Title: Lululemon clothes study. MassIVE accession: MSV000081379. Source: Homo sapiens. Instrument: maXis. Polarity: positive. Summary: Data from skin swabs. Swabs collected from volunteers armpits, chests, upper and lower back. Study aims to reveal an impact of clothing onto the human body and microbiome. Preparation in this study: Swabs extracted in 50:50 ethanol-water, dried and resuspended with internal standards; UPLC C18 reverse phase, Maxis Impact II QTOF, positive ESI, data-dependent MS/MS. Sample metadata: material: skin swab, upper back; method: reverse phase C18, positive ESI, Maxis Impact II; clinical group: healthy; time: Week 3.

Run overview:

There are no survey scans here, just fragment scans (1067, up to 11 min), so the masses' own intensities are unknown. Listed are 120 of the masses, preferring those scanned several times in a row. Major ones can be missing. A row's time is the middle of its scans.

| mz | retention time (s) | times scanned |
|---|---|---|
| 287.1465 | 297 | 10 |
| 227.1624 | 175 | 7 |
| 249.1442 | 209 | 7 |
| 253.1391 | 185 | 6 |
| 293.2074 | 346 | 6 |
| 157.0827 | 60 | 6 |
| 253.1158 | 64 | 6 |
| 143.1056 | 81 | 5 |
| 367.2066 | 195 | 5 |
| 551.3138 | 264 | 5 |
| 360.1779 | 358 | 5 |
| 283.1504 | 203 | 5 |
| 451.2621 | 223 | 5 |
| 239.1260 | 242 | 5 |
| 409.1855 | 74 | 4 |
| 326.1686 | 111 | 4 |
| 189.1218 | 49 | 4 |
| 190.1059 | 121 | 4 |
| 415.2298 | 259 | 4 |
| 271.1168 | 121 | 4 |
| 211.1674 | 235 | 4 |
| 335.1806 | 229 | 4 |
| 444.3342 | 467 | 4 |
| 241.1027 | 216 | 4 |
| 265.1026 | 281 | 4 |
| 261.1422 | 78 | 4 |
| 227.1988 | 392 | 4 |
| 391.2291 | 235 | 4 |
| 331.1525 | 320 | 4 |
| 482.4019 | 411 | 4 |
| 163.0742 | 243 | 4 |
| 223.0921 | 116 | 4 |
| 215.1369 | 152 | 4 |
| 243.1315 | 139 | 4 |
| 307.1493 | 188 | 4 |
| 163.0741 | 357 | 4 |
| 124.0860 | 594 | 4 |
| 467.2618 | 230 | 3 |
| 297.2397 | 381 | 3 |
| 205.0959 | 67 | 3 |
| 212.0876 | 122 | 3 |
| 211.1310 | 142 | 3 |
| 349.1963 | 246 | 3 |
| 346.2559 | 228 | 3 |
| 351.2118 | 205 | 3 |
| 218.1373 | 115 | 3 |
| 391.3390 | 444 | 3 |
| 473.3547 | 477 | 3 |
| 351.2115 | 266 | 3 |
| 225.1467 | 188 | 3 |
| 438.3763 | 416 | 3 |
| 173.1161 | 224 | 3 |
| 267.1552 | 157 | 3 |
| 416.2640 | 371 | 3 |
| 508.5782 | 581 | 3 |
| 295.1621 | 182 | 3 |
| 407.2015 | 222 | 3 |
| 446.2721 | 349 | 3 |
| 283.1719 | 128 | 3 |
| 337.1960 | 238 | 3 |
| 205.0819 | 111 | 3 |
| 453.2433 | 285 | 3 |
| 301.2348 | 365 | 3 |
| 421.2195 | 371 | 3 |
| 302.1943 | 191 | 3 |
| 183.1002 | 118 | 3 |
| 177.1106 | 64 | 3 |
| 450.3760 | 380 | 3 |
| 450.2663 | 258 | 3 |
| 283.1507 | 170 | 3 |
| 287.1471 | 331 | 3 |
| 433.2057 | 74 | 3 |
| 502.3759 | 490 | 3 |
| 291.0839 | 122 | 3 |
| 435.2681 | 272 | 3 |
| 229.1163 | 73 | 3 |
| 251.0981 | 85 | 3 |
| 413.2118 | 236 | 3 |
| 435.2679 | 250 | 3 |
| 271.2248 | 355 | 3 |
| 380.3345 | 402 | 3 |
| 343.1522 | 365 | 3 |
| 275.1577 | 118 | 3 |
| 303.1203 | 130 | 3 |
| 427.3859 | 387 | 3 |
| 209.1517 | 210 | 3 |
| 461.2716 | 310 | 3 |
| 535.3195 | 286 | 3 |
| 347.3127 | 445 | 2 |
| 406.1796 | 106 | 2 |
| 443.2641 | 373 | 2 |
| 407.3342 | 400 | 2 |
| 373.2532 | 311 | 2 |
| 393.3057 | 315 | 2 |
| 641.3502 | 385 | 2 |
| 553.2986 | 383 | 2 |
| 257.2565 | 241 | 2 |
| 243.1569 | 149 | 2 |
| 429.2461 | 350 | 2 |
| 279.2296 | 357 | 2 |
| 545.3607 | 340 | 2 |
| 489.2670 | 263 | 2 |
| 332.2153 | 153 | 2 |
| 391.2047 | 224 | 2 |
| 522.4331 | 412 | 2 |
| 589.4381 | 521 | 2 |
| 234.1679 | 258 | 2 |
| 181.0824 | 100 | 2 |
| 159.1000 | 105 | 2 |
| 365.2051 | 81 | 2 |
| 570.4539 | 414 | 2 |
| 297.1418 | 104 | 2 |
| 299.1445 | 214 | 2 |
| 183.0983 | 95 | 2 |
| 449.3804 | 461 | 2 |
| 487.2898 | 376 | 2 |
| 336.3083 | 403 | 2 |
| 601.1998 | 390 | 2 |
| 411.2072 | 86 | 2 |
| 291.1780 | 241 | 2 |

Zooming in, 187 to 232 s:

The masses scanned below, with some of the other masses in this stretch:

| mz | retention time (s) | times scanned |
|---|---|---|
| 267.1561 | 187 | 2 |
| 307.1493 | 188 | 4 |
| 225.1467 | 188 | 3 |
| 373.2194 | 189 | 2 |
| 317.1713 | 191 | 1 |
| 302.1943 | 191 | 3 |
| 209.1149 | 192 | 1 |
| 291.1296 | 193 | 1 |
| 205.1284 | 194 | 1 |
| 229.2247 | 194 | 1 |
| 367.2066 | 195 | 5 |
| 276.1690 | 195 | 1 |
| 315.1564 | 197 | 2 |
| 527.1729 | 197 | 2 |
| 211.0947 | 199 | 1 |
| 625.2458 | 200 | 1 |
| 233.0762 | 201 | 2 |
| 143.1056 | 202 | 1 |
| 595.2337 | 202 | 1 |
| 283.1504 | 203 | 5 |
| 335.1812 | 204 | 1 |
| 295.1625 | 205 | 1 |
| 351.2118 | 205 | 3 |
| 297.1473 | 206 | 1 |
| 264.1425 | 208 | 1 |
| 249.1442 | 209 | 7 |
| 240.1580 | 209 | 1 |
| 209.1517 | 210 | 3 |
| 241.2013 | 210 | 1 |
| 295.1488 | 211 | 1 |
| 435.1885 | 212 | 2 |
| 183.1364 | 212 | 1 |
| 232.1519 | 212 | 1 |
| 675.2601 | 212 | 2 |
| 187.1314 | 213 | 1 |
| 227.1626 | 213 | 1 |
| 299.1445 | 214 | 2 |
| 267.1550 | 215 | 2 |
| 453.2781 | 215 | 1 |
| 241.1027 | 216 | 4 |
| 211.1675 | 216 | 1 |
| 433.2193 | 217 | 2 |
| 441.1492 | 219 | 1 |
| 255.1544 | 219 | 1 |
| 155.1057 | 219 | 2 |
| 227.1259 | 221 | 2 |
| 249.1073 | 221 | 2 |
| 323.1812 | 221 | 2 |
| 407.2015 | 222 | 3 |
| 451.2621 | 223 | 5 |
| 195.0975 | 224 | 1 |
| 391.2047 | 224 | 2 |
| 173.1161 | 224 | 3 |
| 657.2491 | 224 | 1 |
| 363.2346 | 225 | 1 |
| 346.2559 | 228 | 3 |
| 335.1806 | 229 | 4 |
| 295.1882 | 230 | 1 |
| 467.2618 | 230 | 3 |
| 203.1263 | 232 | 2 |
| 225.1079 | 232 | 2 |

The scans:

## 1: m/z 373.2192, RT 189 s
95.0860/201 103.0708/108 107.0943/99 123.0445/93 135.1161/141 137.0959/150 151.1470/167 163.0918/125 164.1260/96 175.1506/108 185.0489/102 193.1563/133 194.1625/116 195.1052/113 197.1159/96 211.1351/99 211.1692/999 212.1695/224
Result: Best ion formula, uncertain: C19H33O7+. Estimated probability 0.57.
Peaks:
  95.0860: C7H11+
  123.0445: C7H7O2+
  135.1161: C10H15+
  137.0959: C9H13O+
  151.1470: C11H19+
  197.1159: C11H17O3+
  211.1351: C12H19O3+
  211.1692: C13H23O2+

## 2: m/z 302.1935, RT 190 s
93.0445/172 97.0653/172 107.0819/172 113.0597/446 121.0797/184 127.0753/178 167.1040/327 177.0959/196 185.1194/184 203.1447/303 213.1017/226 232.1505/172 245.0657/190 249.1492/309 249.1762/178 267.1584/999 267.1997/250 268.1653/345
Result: Best ion formula, uncertain: C15H28NO5+. This scan alone may not settle the call. Estimated probability 0.84.
Peaks:
  97.0653: C6H9O+
  113.0597: C6H9O2+
  127.0753: C7H11O2+
  203.1447: C14H19O+
  249.1492: C15H21O3+ loss of 2 H2O + NH3
  267.1584: C15H23O4+ loss of H2O + NH3

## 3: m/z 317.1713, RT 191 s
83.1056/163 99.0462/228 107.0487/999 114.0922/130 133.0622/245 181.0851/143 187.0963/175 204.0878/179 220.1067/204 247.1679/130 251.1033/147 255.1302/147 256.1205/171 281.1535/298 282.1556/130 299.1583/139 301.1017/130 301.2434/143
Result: Best ion formula, uncertain: C19H25O4+. This scan alone may not settle the call. Much of the strong signal is not assigned to this ion.

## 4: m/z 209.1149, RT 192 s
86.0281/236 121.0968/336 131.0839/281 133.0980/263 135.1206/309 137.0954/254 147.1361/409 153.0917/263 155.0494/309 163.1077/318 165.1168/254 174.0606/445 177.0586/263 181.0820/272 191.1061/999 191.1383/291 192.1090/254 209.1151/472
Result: Composition C12H17O3+; not identified further. This scan alone may not settle the call. Much of the strong signal is not assigned to this ion.

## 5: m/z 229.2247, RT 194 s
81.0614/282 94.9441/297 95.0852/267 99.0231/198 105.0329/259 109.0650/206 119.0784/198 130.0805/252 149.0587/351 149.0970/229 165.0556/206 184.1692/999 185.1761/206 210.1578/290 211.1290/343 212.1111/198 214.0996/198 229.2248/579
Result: Composition C13H29N2O+; not identified further. This scan alone may not settle the call. Much of the strong signal is not assigned to this ion.

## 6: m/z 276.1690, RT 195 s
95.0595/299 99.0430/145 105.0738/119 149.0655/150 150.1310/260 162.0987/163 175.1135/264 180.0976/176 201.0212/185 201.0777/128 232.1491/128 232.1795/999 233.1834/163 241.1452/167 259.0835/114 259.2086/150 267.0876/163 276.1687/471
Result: Composition C15H22N3O2+; not identified further. This scan alone may not settle the call.

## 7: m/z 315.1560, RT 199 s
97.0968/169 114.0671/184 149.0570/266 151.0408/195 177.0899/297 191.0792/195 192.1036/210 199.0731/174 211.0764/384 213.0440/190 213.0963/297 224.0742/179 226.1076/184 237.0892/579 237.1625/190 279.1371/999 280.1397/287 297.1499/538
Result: Composition C19H23O4+; not identified further. This scan alone may not settle the call. Estimated probability 0.94.
Peaks:
  151.0408: C8H7O3+
  177.0899: C11H13O2+
  199.0731: C13H11O2+
  211.0764: C14H11O2+
  237.0892: C16H13O2+
  237.1625: C18H21+ loss of CH2O4
  279.1371: C19H19O2+ loss of 2 H2O
  297.1499: C19H21O3+ loss of H2O

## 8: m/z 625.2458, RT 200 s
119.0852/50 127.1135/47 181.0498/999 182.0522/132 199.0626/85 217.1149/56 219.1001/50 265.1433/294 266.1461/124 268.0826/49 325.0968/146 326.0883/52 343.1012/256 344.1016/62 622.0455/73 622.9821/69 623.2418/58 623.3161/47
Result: Best ion formula, uncertain: C30H41O14+. Estimated probability 0.59.
Peaks:
  119.0852: C9H11+
  127.1135: C8H15O+
  181.0498: C9H9O4+
  199.0626: C9H11O5+
  219.1001: C13H15O3+
  265.1433: C15H21O4+
  343.1012: C15H19O9+
Ranked candidates for C30H40O14 [M+H]+:
  COc1cc(C(=O)OCC2OC(OC3CC4(C)COC(C)(C3)C4(O)C=CC(C)=CC(=O)O)C(O)C(O)C2O)cc(OC)c1O, p=31%
  other, p=69%

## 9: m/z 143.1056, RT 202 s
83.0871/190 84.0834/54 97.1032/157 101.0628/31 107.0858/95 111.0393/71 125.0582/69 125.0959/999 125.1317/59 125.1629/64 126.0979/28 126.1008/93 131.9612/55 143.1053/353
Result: Ion C8H15O2+, likely [M+H]+ of C8H14O2; structure open. This scan alone may not settle the call. Estimated probability 0.91.
Peaks:
  83.0871: C6H11+ loss of C2H4O2
  107.0858: C8H11+ loss of 2 H2O
  125.0959: C8H13O+ loss of H2O
  143.1053: C8H15O2+ precursor
Ranked candidates for C8H14O2 [M+H]+:
  gamma-Octanolactone, CCCCC1CCC(=O)O1, p=9%
  CCCC1CCCC(=O)O1, p=4%
  other, p=87%

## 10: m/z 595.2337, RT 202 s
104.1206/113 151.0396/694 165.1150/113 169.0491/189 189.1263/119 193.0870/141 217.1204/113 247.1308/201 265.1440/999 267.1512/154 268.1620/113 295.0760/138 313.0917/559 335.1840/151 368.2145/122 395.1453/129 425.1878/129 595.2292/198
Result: Best ion formula, uncertain: C29H39O13+. This scan alone may not settle the call. Estimated probability 0.76.
Peaks:
  151.0396: C8H7O3+
  169.0491: C8H9O4+
  189.1263: C13H17O+
  193.0870: C11H13O3+
  217.1204: C14H17O2+
  247.1308: C15H19O3+
  265.1440: C15H21O4+
  295.0760: C21H11O2+
  313.0917: C14H17O8+
  335.1840: C19H27O5+
Ranked candidates for C29H38O13 [M+H]+:
  COc1cc(C(=O)OCC2OC(OC3CC4(C)COC(C)(C3)C4(O)C=CC(C)=CC(=O)O)C(O)C(O)C2O)ccc1O, p=27%
  other, p=73%

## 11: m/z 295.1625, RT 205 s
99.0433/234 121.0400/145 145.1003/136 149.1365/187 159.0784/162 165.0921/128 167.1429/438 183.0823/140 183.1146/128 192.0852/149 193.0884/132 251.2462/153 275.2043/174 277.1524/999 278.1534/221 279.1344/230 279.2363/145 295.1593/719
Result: Tentatively N-octanoylglutamine, CCCCCCCC(=O)NC(CCC(N)=O)C(=O)O or a related isomer (C13H24N2O4, [M+Na]+). Another ion of the same compound would help confirm this. Estimated probability 0.62.
Peaks:
  121.0400: C6H5N2O+
  165.0921: C10H13O2+
  167.1429: C11H19O+
  277.1524: C13H22N2NaO3+ loss of H2O
  279.1344: C12H20N2NaO4+ loss of CH4

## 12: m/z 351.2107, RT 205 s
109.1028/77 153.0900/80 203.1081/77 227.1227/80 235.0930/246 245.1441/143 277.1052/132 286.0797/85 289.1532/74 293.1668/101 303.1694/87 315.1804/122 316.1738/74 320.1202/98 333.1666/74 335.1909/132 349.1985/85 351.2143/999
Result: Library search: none. No formula scored well. Losses from the precursor: H2O + NH3 to 316.1738. Small ions: 109.1028 C8H13+.

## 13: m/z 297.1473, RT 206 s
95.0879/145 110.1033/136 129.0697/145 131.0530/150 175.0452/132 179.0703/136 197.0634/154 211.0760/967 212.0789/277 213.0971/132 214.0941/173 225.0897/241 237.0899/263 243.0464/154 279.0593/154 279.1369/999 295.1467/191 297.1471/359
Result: Ion C19H21O3+, likely [M+H]+ of C19H20O3; structure open. Much of the strong signal is not assigned to this ion.

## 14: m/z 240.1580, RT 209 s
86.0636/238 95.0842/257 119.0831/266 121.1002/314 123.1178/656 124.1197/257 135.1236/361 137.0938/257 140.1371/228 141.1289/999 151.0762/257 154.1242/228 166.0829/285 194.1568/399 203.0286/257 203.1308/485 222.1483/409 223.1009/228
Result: Best ion formula, uncertain: C13H22NO3+.

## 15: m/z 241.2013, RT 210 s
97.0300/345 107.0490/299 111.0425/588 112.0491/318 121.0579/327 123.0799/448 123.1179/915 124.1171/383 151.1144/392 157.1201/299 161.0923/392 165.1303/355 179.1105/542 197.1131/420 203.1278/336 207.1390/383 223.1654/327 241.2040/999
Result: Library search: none. No formula scored well. Small ions: 123.1179 C9H15+.

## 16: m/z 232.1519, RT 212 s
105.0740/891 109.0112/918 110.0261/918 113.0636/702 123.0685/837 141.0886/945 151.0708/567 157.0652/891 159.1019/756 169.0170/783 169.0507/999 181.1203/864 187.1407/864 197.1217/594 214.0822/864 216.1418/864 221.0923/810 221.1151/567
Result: Best ion formula, uncertain: C11H22NO4+. This scan alone may not settle the call. Much of the strong signal is not assigned to this ion.

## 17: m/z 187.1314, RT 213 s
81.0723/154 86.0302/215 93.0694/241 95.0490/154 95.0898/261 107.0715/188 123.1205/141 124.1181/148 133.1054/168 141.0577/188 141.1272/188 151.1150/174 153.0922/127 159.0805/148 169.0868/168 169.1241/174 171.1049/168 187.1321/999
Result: Best ion formula, uncertain: C10H19O3+. This scan alone may not settle the call.

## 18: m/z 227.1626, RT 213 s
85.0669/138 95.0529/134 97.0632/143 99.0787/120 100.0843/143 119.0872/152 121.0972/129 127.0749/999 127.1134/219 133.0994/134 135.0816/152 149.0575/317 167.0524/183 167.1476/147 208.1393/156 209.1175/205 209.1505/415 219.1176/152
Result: Best ion formula, uncertain: C13H23O3+. This scan alone may not settle the call.

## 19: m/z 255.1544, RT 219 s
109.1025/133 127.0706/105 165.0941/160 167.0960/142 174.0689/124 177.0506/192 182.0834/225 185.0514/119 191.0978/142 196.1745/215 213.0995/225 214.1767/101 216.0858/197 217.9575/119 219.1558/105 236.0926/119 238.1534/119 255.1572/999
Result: Best ion formula, uncertain: C12H24NaO4+. Another ion of the same compound would help confirm this. Much of the strong signal is not assigned to this ion.

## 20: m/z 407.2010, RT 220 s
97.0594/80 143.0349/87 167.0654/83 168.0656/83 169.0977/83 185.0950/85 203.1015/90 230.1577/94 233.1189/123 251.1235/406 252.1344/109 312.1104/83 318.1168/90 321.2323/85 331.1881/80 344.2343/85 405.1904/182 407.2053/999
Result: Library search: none. Tentative formulas, best first: C17H31N2O9+ 0.16.

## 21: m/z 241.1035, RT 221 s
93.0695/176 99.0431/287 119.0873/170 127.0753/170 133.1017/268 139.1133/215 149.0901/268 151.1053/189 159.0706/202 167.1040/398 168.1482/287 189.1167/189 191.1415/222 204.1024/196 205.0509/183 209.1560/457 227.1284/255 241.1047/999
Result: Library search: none. No formula scored well. Losses from the precursor: C2H2O3 to 167.1040.

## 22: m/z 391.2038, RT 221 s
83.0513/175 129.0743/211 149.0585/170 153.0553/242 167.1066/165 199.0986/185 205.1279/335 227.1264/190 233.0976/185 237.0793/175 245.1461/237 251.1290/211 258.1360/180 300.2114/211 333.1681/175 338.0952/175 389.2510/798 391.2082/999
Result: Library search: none. No formula scored well. Losses from the precursor: C6H10O4 to 245.1461.

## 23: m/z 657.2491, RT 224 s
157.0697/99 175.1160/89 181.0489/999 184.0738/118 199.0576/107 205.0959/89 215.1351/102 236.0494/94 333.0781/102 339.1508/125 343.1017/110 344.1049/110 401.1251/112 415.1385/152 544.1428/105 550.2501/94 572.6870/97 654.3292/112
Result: Best ion formula, uncertain: C34H41O13+. This scan alone may not settle the call. Estimated probability 0.76.
Peaks:
  181.0489: C9H9O4+
  343.1017: C15H19O9+
  415.1385: C22H23O8+

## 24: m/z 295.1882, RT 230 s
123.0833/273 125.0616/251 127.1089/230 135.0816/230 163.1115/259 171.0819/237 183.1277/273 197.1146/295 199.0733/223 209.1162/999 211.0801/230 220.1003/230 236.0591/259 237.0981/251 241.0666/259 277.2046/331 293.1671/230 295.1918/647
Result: Best ion formula, uncertain: C17H27O4+. This scan alone may not settle the call. Much of the strong signal is not assigned to this ion.

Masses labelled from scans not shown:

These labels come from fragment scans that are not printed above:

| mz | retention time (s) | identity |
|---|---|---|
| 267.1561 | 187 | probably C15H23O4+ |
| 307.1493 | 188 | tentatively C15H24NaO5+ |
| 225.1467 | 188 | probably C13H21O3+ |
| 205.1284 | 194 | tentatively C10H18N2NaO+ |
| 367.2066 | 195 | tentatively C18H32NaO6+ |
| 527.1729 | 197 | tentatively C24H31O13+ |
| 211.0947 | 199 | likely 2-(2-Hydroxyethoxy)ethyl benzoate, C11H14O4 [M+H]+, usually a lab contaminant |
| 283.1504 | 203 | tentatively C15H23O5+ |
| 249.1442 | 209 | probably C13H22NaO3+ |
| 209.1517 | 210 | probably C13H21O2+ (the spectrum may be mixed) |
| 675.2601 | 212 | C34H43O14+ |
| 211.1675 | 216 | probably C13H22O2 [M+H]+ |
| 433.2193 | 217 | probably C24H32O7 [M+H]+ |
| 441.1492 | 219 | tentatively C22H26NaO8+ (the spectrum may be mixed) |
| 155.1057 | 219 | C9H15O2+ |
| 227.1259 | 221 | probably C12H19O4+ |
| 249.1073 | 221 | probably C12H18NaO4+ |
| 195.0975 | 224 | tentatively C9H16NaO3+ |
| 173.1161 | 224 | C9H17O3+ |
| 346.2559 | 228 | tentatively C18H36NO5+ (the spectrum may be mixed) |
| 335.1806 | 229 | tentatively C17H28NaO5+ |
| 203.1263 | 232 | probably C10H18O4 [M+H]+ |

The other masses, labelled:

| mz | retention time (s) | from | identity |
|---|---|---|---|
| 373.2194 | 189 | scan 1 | tentatively C19H33O7+ |
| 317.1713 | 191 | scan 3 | tentatively C19H25O4+ (the spectrum may be mixed) |
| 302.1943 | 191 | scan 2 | tentatively C15H28NO5+ |
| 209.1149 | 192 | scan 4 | probably C12H17O3+ (the spectrum may be mixed) |
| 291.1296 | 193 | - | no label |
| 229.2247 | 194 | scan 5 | probably C13H29N2O+ (the spectrum may be mixed) |
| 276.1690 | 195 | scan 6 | probably C15H22N3O2+ |
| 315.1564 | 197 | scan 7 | probably C19H23O4+ |
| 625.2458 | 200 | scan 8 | tentatively C30H41O14+ |
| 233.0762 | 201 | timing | probably [M+Na]+ of the molecule that gives 211.0947 (likely 2-(2-Hydroxyethoxy)ethyl benzoate), usually a lab contaminant |
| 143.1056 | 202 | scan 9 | probably C8H14O2 [M+H]+ |
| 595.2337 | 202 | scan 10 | tentatively C29H39O13+ |
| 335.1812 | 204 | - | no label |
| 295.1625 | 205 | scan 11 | tentatively N-octanoylglutamine or an isomer, C13H24N2O4 [M+Na]+ |
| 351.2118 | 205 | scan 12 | no label |
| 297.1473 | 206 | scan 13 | probably C19H20O3 [M+H]+ (the spectrum may be mixed) |
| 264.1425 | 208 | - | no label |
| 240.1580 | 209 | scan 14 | tentatively C13H22NO3+ |
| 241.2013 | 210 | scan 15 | no label |
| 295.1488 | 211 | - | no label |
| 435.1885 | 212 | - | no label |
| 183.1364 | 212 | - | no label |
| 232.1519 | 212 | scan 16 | tentatively C11H22NO4+ (the spectrum may be mixed) |
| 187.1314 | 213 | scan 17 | tentatively C10H19O3+ |
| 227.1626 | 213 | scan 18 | tentatively C13H23O3+ |
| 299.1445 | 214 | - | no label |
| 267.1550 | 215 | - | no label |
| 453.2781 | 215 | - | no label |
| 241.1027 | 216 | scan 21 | no label |
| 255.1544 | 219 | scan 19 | tentatively C12H24NaO4+ (the spectrum may be mixed) |
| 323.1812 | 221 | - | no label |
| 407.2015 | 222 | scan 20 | no label |
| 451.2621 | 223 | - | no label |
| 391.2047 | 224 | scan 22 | no label |
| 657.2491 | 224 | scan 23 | tentatively C34H41O13+ |
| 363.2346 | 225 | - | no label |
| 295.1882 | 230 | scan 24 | tentatively C17H27O4+ (the spectrum may be mixed) |
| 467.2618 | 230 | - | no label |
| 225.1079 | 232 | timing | probably [M+Na]+ of the molecule that gives 203.1263 (C10H18O4) |

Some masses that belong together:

- At 199 s, 2 masses probably come from one molecule, likely 2-(2-Hydroxyethoxy)ethyl benzoate (C11H14O4), usually a lab contaminant: 211.0947 [M+H]+ and 233.0762 [M+Na]+.
- At 232 s, 2 masses probably come from one molecule, C10H18O4: 203.1263 [M+H]+ and 225.1079 [M+Na]+.